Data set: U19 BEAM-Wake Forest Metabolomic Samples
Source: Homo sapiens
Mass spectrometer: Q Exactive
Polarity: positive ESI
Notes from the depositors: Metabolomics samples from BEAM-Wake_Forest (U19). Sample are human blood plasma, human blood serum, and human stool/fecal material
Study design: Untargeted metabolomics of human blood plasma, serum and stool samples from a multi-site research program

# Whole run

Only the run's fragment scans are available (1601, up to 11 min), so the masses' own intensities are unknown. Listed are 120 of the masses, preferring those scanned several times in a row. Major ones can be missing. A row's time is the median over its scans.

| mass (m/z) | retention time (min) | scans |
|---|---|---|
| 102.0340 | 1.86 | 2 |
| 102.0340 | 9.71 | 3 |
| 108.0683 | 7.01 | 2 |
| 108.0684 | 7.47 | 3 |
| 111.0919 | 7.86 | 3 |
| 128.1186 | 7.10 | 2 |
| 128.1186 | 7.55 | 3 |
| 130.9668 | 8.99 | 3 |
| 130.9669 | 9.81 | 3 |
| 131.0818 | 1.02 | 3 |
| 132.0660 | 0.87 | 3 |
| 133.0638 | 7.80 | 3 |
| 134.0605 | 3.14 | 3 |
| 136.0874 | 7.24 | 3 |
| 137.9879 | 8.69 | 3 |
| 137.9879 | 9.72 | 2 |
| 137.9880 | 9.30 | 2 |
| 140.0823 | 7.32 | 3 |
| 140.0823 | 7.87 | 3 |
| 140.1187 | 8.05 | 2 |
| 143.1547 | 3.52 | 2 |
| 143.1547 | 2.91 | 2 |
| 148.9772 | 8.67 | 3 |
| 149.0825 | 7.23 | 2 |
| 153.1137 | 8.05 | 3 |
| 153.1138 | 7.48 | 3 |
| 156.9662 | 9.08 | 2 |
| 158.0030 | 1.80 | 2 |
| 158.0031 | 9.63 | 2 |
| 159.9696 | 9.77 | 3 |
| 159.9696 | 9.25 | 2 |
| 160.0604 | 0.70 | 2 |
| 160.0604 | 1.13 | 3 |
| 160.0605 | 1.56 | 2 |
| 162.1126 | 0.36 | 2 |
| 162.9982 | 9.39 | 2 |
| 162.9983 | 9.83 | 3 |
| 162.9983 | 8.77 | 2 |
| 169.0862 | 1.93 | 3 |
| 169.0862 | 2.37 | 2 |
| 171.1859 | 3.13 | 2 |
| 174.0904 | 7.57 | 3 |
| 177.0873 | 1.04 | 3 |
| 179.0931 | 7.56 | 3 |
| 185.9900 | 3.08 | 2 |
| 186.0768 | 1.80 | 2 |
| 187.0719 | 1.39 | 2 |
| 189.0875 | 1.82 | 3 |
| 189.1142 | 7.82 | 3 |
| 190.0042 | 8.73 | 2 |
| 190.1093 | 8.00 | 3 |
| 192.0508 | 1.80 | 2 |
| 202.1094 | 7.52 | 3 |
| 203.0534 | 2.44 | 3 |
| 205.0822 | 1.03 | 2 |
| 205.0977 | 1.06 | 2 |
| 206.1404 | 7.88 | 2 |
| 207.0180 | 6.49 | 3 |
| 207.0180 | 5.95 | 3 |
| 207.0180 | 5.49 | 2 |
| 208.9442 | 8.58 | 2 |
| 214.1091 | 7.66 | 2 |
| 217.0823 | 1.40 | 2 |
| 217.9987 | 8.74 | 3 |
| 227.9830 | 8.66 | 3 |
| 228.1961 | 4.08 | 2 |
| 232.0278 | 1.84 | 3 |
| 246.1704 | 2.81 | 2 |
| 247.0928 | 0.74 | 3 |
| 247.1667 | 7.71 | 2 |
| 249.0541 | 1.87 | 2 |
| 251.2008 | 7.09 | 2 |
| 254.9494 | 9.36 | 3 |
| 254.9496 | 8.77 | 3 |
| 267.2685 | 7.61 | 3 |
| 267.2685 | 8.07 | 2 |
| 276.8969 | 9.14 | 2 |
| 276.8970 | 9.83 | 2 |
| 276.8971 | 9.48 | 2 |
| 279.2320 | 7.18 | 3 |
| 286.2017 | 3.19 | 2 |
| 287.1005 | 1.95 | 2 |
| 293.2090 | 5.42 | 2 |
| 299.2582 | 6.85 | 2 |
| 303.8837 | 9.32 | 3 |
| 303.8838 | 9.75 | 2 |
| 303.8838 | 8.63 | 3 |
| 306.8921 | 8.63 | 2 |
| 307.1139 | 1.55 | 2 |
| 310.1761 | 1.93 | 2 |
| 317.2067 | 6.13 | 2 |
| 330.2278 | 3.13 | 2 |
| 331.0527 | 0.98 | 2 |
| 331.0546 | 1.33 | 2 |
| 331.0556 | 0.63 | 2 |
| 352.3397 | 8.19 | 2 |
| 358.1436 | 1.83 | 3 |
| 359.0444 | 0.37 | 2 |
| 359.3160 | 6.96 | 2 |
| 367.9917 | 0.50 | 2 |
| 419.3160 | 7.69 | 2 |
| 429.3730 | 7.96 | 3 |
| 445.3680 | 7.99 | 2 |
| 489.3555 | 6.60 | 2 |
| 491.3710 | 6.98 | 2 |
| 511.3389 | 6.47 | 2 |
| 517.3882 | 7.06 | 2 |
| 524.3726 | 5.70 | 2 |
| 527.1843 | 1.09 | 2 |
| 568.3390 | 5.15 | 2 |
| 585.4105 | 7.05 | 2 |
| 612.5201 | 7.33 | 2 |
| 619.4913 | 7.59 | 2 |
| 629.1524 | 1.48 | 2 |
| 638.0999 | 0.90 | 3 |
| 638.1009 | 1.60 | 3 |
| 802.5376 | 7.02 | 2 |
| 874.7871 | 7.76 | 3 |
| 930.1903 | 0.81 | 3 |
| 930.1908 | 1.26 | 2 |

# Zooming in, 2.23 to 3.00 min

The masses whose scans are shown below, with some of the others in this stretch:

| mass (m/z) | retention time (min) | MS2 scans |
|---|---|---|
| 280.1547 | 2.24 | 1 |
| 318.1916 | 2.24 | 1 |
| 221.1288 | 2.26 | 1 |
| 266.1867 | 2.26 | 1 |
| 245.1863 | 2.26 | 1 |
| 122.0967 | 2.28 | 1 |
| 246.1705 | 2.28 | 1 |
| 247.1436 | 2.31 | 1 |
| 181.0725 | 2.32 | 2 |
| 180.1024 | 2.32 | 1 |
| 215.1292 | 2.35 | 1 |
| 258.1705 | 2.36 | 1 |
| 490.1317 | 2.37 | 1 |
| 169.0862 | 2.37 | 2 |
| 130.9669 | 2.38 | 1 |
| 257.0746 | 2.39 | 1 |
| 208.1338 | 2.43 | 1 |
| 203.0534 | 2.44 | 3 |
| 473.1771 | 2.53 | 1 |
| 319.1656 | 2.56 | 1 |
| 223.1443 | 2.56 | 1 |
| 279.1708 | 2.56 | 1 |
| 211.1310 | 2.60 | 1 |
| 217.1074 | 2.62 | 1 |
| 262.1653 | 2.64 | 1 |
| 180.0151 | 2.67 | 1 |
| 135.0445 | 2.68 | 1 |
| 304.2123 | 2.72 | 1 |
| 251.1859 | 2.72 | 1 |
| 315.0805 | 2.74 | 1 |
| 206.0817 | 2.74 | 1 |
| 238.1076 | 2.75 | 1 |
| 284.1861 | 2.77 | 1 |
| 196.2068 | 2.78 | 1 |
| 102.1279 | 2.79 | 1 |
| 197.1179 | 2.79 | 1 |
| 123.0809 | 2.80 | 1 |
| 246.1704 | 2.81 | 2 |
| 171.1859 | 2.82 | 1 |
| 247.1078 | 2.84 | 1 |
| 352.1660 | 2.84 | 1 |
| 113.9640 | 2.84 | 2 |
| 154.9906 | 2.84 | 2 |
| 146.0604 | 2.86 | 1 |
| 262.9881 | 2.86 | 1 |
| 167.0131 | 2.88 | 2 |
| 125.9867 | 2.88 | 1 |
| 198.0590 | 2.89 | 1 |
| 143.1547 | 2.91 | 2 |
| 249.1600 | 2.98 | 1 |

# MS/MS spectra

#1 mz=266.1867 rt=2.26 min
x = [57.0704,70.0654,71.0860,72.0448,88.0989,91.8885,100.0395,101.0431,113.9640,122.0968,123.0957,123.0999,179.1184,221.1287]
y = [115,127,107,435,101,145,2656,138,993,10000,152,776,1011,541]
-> Best ion formula, uncertain: C14H24N3O2+. This ion alone may not settle the call. Estimated probability 0.80.
Assigned peaks: m/z 72.0448 C3H6NO+; m/z 100.0395 C4H6NO2+; m/z 122.0968 C8H12N+; m/z 179.1184 C10H15N2O+; m/z 221.1287 C12H17N2O2+

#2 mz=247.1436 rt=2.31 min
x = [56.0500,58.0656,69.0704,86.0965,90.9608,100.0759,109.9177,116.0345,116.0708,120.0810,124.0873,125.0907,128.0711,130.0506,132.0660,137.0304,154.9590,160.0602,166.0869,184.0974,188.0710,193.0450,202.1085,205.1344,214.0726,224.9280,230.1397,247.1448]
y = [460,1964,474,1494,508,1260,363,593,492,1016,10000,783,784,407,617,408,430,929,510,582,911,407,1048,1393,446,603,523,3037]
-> Ion formula C14H19N2O2+; adduct and structure open. This scan alone may not settle the call.

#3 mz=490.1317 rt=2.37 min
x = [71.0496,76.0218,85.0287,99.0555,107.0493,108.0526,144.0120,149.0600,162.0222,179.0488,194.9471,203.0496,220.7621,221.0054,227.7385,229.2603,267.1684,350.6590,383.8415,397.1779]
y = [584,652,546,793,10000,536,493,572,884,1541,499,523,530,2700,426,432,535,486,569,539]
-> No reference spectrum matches. Candidate ion formulas, none certain: C19H28N3O8S2+, score 0.28. Fragments with one fitting formula: 107.0493 C7H7O+, 99.0555 C4H7N2O+, 85.0287 C4H5O2+, 71.0496 C4H7O+.

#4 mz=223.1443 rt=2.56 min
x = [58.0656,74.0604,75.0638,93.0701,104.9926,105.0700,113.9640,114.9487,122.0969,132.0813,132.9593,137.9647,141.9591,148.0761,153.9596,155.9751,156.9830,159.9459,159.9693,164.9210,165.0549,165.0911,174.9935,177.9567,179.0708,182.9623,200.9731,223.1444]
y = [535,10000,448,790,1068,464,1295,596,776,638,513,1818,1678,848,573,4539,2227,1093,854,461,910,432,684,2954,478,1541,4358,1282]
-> Best ion formula, uncertain: C12H19N2O2+. Much of the strong signal is not assigned to this ion.

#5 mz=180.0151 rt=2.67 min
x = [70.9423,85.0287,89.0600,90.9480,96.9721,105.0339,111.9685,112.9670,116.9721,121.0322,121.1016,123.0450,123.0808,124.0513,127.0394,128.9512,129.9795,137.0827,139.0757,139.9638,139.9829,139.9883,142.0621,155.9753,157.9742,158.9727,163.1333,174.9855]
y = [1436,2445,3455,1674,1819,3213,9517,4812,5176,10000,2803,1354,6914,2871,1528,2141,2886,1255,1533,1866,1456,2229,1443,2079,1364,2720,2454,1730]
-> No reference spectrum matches. Formula: undetermined.

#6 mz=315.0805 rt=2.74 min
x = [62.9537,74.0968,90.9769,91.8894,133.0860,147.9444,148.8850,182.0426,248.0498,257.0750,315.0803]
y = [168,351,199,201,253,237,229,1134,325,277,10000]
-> [M+Na]+ of C10H16N2O8; best candidate, uncertain: EDTA, O=C(O)CN(CCN(CC(=O)O)CC(=O)O)CC(=O)O. Estimated probability 0.62. Likely class: Carboxylic acids and derivatives.
Chance of each structure for C10H16N2O8 [M+Na]+: EDTA, O=C(O)CN(CCN(CC(=O)O)CC(=O)O)CC(=O)O, p=62%; other, p=38%
Assigned peaks: m/z 74.0968 C4H12N+; m/z 133.0860 C6H13O3+; m/z 182.0426 C6H9NNaO4+; m/z 257.0750 C8H14N2NaO6+; m/z 315.0803 C10H16N2NaO8+ (precursor)

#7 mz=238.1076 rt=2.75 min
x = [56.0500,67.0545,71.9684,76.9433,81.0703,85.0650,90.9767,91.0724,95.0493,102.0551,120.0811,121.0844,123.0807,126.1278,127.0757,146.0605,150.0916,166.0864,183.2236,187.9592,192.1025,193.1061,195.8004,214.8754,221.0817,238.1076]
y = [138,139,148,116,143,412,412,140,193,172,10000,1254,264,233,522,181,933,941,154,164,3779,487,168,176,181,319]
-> [M+H]+ of C12H15NO4; best candidate, uncertain: N-lactoyl-phenylalanine, CC(O)C(=O)NC(Cc1ccccc1)C(=O)O. Estimated probability 0.58.
Chance of each structure for C12H15NO4 [M+H]+: N-lactoyl-phenylalanine, CC(O)C(=O)NC(Cc1ccccc1)C(=O)O, p=58%; 3-hydroxypropionyl phenylalanine, O=C(CCO)NC(Cc1ccccc1)C(=O)O, p=7%; other, p=35%
Assigned peaks: m/z 85.0650 C5H9O+; m/z 120.0811 C8H10N+; m/z 127.0757 C7H11O2+; m/z 150.0916 C9H12NO+; m/z 166.0864 C9H12NO2+; m/z 192.1025 C11H14NO2+; m/z 238.1076 C12H16NO4+ (precursor)

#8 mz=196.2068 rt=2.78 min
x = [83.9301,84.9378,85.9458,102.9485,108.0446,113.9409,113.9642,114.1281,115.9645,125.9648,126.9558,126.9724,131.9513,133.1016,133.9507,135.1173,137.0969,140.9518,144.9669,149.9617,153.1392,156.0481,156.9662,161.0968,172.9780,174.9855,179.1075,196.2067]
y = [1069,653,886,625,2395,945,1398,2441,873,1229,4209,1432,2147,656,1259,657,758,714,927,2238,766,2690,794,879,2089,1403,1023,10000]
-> Best ion formula, uncertain: C13H26N+. This scan alone may not settle the call. Much of the strong signal is not assigned to this ion.

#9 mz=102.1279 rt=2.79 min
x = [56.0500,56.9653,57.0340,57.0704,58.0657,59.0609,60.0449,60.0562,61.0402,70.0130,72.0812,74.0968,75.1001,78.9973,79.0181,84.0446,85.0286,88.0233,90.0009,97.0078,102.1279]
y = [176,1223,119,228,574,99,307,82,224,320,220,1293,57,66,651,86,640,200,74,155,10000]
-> C6H16N+; most likely C6H15N as [M+H]+. No structure assigned.

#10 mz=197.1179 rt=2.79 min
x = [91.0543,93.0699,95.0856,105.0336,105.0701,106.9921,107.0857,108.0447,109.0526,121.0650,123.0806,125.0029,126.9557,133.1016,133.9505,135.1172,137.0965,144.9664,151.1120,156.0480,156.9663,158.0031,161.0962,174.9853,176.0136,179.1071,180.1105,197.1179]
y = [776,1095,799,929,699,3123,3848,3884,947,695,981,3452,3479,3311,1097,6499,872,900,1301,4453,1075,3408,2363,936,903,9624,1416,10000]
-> Likely Loliolide, CC1(C)CC(O)CC2(C)OC(=O)C=C12 (C11H16O3, [M+H]+). Estimated probability 0.70.
Chance of each structure for C11H16O3 [M+H]+: Loliolide, CC1(C)CC(O)CC2(C)OC(=O)C=C12, p=70%; 8-hydroxy-5,5-dimethyl-4-oxatricyclo[5.2.1.02,6]decan-3-one, CC1(C)OC(=O)C2C3CC(O)C(C3)C21, p=4%; other, p=26%
Assigned peaks: m/z 91.0543 C7H7+; m/z 93.0699 C7H9+; m/z 95.0856 C7H11+; m/z 105.0336 C7H5O+; m/z 105.0701 C8H9+; m/z 107.0857 C8H11+; m/z 121.0650 C8H9O+; m/z 123.0806 C8H11O+; m/z 133.1016 C10H13+; m/z 135.1172 C10H15+; m/z 137.0965 C9H13O+; m/z 151.1120 C10H15O+; m/z 161.0962 C11H13O+; m/z 179.1071 C11H15O2+; m/z 197.1179 C11H17O3+ (precursor)

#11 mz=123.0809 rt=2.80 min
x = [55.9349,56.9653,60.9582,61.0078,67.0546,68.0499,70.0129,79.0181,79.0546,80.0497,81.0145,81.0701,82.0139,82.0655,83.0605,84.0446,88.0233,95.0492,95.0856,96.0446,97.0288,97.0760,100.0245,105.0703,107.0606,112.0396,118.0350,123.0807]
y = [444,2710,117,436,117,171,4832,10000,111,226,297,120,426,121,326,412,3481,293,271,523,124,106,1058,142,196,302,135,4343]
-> C8H11O+; most likely C8H10O as [M+H]+. No structure assigned.

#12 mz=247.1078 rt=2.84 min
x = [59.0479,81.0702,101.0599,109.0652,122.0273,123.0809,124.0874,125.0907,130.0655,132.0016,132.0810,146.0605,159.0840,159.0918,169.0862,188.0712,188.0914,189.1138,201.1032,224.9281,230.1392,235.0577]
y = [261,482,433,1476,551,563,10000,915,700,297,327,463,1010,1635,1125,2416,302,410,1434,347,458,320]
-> C13H15N2O3+; most likely C13H14N2O3 as [M+H]+. No structure assigned.

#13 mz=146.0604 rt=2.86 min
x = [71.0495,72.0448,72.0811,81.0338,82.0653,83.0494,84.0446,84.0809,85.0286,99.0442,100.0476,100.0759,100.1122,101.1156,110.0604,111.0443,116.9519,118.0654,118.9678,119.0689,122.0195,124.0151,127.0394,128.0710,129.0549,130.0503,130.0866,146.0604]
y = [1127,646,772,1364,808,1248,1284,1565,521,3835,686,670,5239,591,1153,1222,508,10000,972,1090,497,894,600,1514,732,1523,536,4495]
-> Ion formula C9H8NO+; adduct and structure open.

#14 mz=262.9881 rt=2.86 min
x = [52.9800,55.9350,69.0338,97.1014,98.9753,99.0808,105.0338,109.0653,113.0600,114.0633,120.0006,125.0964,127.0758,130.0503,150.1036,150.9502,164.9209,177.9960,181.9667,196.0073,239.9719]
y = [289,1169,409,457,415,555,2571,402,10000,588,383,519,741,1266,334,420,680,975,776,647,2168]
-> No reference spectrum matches. Formula: undetermined.

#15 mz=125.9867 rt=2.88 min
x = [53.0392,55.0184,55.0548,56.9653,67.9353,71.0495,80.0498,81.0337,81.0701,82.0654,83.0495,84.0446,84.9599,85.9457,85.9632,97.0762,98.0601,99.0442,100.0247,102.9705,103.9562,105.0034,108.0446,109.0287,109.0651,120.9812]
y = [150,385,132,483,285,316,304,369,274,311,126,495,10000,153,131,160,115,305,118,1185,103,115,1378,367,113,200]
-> Probably not a sample metabolite as such: calcium adduct ion, CaC3H4NO2+. Estimated probability 0.65.

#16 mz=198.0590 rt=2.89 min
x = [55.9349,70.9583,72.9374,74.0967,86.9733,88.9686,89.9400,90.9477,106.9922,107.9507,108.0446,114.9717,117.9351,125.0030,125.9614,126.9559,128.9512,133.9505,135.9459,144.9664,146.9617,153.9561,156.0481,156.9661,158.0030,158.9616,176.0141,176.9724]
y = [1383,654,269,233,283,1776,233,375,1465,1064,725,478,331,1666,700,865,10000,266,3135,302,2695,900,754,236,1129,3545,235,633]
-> Best ion formula, uncertain: C9H12NO2S+. Much of the strong signal is not assigned to this ion.

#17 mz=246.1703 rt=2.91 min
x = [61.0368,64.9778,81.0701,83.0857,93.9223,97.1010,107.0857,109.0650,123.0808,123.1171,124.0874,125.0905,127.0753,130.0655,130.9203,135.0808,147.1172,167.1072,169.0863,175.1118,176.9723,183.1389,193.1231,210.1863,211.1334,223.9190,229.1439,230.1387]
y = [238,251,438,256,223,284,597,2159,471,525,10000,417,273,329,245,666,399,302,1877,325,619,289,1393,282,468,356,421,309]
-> C12H24NO4+; most likely C12H20O4 as [M+NH4]+. No structure assigned.

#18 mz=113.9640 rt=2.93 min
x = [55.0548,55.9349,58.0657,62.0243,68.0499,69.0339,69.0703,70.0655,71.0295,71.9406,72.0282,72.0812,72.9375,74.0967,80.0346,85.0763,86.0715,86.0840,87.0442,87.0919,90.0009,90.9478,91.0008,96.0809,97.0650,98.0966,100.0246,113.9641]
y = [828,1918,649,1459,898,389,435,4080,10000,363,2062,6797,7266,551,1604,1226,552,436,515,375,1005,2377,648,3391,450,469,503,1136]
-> Probably not a sample metabolite as such: iron adduct ion, FeC2H4NO+. This scan alone may not settle the call. Estimated probability 0.95.

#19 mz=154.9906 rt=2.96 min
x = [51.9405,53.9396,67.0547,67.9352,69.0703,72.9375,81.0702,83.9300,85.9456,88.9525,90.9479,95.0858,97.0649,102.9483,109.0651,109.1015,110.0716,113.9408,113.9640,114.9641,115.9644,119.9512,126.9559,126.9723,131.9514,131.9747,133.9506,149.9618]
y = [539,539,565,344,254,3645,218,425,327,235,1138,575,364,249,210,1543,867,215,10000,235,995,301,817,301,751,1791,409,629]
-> Probably not a sample metabolite as such: iron adduct ion, FeC4H7N2O+. Estimated probability 0.96.

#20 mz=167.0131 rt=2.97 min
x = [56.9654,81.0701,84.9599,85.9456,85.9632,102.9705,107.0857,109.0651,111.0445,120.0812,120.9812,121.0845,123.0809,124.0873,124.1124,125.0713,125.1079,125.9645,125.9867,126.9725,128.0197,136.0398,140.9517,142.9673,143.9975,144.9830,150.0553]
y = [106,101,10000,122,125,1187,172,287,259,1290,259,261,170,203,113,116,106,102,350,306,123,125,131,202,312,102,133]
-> Probably not a sample metabolite as such: calcium adduct ion, CaC5H7N2O2+. Estimated probability 0.86.

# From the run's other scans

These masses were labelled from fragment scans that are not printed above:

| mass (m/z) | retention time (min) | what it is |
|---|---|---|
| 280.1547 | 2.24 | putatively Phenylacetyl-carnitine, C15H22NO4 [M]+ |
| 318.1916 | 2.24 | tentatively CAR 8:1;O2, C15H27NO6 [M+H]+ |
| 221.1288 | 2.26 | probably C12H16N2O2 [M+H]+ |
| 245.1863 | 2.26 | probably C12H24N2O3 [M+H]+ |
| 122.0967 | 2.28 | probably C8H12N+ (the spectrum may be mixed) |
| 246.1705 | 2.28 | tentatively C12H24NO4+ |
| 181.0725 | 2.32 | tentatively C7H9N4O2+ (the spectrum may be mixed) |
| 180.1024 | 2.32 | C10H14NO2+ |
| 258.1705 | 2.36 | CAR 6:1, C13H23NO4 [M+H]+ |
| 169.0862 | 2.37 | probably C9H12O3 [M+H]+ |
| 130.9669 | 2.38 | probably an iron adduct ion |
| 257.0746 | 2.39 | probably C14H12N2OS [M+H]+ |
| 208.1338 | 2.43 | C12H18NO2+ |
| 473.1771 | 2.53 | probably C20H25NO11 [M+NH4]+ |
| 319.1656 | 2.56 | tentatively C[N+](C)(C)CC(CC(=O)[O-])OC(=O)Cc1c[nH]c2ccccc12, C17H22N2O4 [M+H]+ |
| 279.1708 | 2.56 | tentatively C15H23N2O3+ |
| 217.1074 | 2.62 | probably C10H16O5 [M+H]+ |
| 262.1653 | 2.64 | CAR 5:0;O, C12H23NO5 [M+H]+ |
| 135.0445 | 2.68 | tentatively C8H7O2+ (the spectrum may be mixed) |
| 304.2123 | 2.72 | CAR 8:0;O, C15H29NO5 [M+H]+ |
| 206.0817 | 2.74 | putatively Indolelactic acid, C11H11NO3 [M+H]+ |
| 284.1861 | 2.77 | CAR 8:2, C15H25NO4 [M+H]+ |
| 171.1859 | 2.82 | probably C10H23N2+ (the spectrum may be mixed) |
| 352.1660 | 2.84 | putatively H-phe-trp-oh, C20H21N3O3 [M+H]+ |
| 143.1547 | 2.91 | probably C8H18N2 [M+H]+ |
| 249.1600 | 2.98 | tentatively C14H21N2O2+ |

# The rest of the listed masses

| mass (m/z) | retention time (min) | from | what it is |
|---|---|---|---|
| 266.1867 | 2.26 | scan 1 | tentatively C14H24N3O2+ |
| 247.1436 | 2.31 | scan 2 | probably C14H19N2O2+ |
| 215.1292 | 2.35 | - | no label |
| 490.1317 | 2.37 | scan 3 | no label |
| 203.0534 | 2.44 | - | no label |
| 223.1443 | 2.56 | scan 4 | tentatively C12H19N2O2+ (the spectrum may be mixed) |
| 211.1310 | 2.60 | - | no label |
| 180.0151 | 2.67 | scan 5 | no label |
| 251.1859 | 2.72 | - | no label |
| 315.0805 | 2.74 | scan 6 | tentatively EDTA, C10H16N2O8 [M+Na]+, usually a lab contaminant |
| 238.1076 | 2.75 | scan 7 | tentatively N-lactoyl-phenylalanine, C12H15NO4 [M+H]+ |
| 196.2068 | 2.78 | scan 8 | tentatively C13H26N+ (the spectrum may be mixed) |
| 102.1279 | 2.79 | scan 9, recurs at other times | probably C6H15N [M+H]+ (perhaps background, or a peak's tail) |
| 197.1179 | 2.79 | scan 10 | likely Loliolide, C11H16O3 [M+H]+ |
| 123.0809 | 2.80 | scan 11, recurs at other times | probably C8H10O [M+H]+ (perhaps background, or a peak's tail) |
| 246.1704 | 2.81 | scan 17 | probably C12H20O4 [M+NH4]+ |
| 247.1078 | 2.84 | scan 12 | probably C13H14N2O3 [M+H]+ |
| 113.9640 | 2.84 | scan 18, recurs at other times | probably an iron adduct ion (perhaps background, or a peak's tail) |
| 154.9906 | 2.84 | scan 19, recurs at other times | probably an iron adduct ion (perhaps background, or a peak's tail) |
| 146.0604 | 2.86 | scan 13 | probably C9H8NO+ |
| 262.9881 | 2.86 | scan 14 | no label |
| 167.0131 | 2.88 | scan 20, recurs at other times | probably a calcium adduct ion (perhaps background, or a peak's tail) |
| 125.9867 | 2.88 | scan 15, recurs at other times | probably a calcium adduct ion (perhaps background, or a peak's tail) |
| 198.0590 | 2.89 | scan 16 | tentatively C9H12NO2S+ (the spectrum may be mixed) |